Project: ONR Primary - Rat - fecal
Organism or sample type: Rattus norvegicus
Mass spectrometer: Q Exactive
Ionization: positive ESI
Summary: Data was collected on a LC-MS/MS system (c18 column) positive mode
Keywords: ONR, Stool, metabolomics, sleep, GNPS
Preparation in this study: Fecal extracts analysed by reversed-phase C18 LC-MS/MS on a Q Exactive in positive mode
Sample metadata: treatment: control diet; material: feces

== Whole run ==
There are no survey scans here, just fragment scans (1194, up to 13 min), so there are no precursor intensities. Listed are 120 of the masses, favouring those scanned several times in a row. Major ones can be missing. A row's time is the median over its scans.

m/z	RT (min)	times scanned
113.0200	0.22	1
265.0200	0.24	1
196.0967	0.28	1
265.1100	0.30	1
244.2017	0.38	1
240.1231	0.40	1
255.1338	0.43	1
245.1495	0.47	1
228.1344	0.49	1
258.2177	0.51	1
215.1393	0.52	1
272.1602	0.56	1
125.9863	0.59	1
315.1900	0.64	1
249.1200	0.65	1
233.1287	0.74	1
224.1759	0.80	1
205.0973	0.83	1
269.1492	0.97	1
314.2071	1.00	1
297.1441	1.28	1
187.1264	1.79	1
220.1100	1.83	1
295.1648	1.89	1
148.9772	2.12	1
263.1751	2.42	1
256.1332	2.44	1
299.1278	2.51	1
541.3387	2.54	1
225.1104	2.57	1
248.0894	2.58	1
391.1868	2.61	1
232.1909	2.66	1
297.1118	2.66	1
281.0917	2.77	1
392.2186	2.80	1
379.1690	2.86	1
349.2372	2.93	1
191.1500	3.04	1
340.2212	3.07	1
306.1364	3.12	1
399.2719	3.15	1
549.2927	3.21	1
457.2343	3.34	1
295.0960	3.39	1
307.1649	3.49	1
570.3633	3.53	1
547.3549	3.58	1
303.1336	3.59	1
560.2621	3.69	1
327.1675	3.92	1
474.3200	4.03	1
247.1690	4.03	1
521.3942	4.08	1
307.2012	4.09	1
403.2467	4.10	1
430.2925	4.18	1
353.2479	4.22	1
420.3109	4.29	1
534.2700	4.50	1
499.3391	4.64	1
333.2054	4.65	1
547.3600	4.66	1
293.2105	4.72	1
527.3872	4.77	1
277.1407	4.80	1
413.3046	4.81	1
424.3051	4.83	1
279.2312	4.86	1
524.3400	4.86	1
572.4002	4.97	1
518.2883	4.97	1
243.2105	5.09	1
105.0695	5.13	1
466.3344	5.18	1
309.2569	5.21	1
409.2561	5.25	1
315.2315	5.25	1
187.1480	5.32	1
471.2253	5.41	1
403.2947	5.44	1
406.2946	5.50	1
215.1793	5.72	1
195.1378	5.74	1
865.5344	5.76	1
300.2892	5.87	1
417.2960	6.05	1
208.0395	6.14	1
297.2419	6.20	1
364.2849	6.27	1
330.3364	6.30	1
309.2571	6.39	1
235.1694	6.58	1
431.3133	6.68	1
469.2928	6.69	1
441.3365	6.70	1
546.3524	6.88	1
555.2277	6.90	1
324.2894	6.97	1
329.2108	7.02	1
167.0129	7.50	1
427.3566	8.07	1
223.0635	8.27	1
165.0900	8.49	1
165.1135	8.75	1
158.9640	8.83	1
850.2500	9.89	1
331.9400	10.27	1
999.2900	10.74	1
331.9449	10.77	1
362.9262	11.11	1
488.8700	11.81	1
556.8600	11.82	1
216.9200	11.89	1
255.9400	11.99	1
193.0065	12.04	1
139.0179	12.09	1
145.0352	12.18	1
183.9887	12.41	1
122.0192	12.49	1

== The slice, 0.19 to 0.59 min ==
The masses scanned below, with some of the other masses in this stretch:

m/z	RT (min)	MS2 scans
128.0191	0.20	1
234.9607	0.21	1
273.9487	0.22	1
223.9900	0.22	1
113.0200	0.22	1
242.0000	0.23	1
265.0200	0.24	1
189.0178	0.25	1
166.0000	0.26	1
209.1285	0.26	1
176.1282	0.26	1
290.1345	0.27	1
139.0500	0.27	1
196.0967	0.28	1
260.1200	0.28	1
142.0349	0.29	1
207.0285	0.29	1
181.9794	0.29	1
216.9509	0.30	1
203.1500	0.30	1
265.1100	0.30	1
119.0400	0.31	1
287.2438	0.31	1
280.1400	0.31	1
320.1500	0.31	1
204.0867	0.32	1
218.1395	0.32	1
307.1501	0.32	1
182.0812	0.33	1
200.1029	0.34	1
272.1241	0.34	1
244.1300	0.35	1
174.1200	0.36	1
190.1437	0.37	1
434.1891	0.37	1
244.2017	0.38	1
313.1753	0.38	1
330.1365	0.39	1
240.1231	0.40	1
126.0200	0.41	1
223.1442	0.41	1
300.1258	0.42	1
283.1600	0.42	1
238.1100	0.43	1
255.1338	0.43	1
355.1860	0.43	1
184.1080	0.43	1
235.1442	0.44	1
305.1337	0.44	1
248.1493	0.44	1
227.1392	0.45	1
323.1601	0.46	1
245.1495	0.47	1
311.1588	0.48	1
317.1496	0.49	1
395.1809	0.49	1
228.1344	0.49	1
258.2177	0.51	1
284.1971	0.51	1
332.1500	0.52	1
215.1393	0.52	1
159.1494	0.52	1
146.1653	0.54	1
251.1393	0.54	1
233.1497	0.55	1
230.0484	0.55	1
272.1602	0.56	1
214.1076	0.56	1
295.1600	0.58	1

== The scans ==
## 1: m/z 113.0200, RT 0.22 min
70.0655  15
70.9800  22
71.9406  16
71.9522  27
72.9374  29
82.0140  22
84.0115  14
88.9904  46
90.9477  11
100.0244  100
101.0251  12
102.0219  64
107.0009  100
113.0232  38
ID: Unknown.

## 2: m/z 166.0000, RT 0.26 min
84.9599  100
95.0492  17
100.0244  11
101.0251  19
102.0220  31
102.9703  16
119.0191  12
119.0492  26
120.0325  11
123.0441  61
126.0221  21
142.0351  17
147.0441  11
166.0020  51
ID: Unassigned.

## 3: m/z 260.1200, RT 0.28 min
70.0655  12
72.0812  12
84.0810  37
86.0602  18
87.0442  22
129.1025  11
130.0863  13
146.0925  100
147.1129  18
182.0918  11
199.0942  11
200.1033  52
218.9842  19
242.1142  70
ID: Low-mass fragments fit 147.1129 C6H15N2O2+, 146.0925 C5H12N3O2+, 130.0863 C6H12NO2+, 87.0442 C4H7O2+, 86.0602 C4H8NO+.

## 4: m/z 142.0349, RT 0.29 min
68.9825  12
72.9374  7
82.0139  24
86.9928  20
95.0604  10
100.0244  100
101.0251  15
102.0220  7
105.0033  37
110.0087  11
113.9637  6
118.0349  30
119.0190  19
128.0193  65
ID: Likely magnesium adduct ion: MgC4H8NO3+.

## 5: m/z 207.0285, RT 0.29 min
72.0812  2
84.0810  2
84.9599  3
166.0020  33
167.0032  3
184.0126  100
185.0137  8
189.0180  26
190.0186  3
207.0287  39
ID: Reads as metal adduct ion.

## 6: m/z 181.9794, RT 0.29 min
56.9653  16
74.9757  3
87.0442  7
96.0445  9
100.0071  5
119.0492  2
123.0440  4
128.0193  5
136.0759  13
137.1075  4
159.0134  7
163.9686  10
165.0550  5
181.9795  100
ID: Losses from the precursor: H2O to 163.9686.

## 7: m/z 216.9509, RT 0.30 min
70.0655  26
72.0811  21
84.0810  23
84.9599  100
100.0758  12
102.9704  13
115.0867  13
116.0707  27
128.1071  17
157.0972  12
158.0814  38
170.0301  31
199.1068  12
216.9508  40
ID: Reads as inorganic or metal-containing ion. A better scan would help confirm this.

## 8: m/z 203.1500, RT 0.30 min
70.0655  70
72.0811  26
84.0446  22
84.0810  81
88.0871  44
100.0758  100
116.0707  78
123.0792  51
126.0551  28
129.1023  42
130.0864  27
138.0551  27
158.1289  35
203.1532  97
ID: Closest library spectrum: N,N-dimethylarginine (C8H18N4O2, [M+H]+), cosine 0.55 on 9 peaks; too weak to name it. Ranked ion formulas (unconfirmed): C8H19N4O2+, score 0.60. If right, neutral C8H18N4O2, [M+H]+. Losses from the precursor: CH3NO to 158.1289. Low-mass fragments fit 116.0707 C5H10NO2+, 100.0758 C5H10NO+, 88.0871 C3H10N3+, 84.0810 C5H10N+, 70.0655 C4H8N+.

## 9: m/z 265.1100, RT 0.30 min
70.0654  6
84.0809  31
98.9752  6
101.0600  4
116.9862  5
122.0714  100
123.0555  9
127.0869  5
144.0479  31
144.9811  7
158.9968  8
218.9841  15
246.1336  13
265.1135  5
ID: Ion formula C12H17N4OS+; adduct and structure open.

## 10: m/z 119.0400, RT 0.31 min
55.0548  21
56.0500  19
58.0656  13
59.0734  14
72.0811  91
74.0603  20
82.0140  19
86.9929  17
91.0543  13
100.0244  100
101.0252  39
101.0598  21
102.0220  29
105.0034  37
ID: Low-mass fragments fit 74.0603 C3H8NO+, 58.0656 C3H8N+, 56.0500 C3H6N+, 55.0548 C4H7+.

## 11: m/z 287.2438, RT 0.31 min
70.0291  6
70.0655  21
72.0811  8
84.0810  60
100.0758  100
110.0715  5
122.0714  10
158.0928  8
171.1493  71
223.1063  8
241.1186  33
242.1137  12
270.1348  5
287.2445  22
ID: [M+H]+ of C14H30N4O2; best candidate, uncertain: N1,N12-Diacetylspermine, CC(=O)NCCCNCCCCNCCCNC(C)=O.
Structure candidates for C14H30N4O2 [M+H]+, most likely first:
  N1,N12-Diacetylspermine, CC(=O)NCCCNCCCCNCCCNC(C)=O: 66%
  something else: 34%

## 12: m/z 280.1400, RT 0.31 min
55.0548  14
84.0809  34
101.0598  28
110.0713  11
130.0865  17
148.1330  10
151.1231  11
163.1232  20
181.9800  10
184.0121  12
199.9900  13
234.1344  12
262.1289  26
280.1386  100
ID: C11H22NO7+; most likely C11H21NO7 as [M+H]+. No structure assigned. A better scan would help confirm this.
Structure candidates for C11H21NO7 [M+H]+, most likely first:
  CC(C)C(NCC(=O)C(O)C(O)C(O)CO)C(=O)O: 7%
  N-(1-Deoxy-1-fructosyl)valine, CC(C)C(NCC1(O)OC(CO)C(O)C1O)C(=O)O: 6%
  N-(1-deoxy-fructopyranos-1-yl)-valine betaine, CC(C)C(NCC1(O)OCC(O)C(O)C1O)C(=O)O: 6%
  something else: 81%

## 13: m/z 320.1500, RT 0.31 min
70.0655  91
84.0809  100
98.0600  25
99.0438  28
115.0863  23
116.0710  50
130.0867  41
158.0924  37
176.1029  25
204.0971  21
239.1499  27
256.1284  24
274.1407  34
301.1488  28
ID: Low-mass fragments fit 158.0924 C6H12N3O2+, 130.0867 C6H12NO2+, 116.0710 C5H10NO2+, 84.0809 C5H10N+, 70.0655 C4H8N+.

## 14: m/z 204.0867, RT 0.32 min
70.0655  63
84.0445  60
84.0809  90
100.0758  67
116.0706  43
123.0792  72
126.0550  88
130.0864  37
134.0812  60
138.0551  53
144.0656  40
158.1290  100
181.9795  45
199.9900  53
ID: Ion formula C8H14NO5+; adduct and structure open.

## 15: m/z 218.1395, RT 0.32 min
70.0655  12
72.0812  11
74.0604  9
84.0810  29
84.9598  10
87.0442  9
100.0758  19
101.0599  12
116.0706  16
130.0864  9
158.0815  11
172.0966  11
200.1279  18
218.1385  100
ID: Ion formula probably C10H20NO4+.

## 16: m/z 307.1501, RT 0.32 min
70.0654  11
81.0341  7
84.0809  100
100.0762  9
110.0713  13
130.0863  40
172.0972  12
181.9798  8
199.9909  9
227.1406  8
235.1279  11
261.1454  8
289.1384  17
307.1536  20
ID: C12H23N2O7+; most likely C12H22N2O7 as [M+H]+. No structure assigned.

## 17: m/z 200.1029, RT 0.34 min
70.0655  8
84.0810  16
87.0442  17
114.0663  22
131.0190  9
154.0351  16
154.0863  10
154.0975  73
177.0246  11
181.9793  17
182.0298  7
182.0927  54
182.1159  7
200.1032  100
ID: Ion formula C8H14N3O3+; adduct and structure open.

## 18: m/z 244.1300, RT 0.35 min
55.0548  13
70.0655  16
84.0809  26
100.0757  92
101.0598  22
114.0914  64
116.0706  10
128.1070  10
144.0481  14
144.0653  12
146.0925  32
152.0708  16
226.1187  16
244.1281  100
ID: Ranked ion formulas (unconfirmed): C10H18N3O4+, score 0.67. If right, neutral C10H17N3O4, [M+H]+. Losses from the precursor: H2O to 226.1187. Low-mass fragments fit 146.0925 C5H12N3O2+, 114.0914 C6H12NO+, 101.0598 C5H9O2+, 100.0757 C5H10NO+, 84.0809 C5H10N+.

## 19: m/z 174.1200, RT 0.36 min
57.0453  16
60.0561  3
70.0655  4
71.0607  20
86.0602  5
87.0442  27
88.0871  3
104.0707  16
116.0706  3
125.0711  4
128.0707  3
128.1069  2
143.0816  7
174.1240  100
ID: No annotation.

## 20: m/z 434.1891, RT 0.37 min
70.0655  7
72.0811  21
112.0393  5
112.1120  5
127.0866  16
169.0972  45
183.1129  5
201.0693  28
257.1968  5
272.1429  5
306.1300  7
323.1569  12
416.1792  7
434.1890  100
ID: C17H32N5O4S2+; most likely C17H31N5O4S2 as [M+H]+. No structure assigned.

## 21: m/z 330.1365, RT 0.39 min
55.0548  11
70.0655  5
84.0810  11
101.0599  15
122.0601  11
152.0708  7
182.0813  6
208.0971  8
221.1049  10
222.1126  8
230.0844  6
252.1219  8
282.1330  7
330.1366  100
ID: Ranked ion formulas (unconfirmed): C15H24NO5S+, score 0.78. If right, neutral C15H23NO5S, [M+H]+. Losses from the precursor: CH4S to 282.1330. Low-mass fragments fit 152.0708 C8H10NO2+, 122.0601 C7H8NO+, 101.0599 C5H9O2+, 84.0810 C5H10N+, 55.0548 C4H7+.

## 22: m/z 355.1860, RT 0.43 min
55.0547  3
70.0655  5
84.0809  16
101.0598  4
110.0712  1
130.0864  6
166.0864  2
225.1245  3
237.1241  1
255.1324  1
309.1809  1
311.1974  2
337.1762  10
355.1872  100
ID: C17H27N2O6+; most likely C17H26N2O6 as [M+H]+. No structure assigned. Class: Carboxylic acids and derivatives.

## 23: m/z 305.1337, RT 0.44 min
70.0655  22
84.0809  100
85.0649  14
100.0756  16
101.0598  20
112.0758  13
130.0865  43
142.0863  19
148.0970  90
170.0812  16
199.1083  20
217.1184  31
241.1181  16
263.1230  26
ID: C12H21N2O7+; most likely C12H20N2O7 as [M+H]+. No structure assigned.

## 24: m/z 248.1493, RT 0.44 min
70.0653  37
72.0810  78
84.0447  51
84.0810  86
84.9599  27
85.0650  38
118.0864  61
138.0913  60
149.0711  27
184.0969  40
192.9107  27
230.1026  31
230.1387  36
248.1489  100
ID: C11H22NO5+; most likely C11H21NO5 as [M+H]+. No structure assigned.

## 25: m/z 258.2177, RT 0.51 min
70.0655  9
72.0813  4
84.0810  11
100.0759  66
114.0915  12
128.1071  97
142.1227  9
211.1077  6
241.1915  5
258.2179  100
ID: C13H28N3O2+; most likely C13H27N3O2 as [M+H]+. No structure assigned.
Structure candidates for C13H27N3O2 [M+H]+, most likely first:
  CCCC(=O)NCCCCNCCCNC(C)=O (in silico): 12%
  CCCC(=O)NCCCNCCCCNC(C)=O (in silico): 7%
  something else: 81%

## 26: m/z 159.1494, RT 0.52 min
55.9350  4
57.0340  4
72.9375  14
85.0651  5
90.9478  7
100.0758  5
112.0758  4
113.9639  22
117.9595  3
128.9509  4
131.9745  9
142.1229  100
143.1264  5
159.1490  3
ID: C8H19N2O+; most likely C8H18N2O as [M+H]+. No structure assigned.
Structure candidates for C8H18N2O [M+H]+, most likely first:
  N-(3-aminopropyl)pentanamide, CCCCC(=O)NCCCN (in silico): 5%
  putrescine-C4:0, CCCC(=O)NCCCCN: 5%
  5-amino-N-propylpentanamide, CCCNC(=O)CCCCN: 3%
  something else: 87%

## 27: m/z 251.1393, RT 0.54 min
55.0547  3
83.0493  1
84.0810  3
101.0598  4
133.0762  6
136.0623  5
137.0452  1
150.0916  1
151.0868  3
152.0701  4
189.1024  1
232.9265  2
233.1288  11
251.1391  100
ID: Ion formula C13H19N2O3+; adduct and structure open.

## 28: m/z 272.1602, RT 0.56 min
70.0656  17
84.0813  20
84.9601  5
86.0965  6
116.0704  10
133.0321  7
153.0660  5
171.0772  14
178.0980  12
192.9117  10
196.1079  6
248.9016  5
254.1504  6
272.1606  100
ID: Ion formula probably C12H22N3O4+.

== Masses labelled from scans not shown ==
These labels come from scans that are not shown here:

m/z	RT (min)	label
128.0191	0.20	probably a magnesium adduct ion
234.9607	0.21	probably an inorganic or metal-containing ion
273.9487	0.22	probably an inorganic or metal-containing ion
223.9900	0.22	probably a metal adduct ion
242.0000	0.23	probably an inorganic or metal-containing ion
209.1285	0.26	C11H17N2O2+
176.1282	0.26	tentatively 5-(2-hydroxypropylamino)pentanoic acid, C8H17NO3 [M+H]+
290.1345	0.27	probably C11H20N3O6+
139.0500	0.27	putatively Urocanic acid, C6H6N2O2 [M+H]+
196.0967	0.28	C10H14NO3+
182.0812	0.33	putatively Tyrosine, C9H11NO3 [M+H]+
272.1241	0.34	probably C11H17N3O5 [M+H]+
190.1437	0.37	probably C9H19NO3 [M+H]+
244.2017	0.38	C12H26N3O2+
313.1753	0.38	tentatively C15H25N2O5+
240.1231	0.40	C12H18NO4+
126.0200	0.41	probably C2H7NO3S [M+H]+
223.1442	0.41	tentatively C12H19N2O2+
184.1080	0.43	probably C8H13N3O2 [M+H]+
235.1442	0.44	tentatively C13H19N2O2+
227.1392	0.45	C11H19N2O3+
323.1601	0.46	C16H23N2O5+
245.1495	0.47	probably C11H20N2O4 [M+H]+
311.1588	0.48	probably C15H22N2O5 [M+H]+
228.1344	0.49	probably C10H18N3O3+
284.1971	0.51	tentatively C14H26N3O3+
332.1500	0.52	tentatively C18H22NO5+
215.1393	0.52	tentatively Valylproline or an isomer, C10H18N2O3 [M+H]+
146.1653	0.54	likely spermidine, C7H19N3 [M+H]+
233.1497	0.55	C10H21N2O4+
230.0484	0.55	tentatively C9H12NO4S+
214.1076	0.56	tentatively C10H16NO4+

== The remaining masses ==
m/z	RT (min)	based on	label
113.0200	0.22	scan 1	not assigned
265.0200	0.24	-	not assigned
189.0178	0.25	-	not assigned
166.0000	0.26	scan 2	not assigned
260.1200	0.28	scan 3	not assigned
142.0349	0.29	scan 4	probably a magnesium adduct ion
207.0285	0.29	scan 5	probably a metal adduct ion
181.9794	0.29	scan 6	not assigned
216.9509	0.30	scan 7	probably an inorganic or metal-containing ion
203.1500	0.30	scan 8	not assigned
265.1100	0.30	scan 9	C12H17N4OS+
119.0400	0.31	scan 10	not assigned
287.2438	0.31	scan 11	tentatively N1,N12-Diacetylspermine, C14H30N4O2 [M+H]+
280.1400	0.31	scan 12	probably C11H21NO7 [M+H]+
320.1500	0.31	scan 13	not assigned
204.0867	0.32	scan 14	C8H14NO5+
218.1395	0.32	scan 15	tentatively C10H20NO4+
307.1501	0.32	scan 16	probably C12H22N2O7 [M+H]+
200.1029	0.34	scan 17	C8H14N3O3+
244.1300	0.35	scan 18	not assigned
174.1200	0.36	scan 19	not assigned
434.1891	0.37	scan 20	probably C17H31N5O4S2 [M+H]+
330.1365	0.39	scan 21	not assigned
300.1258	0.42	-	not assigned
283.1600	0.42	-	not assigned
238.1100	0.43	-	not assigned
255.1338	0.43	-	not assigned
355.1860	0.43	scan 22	probably C17H26N2O6 [M+H]+
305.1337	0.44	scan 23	probably C12H20N2O7 [M+H]+
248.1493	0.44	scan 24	probably C11H21NO5 [M+H]+
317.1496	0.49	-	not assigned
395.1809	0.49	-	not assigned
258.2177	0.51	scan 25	probably C13H27N3O2 [M+H]+
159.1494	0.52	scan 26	probably C8H18N2O [M+H]+
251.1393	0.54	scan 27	C13H19N2O3+
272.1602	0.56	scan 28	tentatively C12H22N3O4+
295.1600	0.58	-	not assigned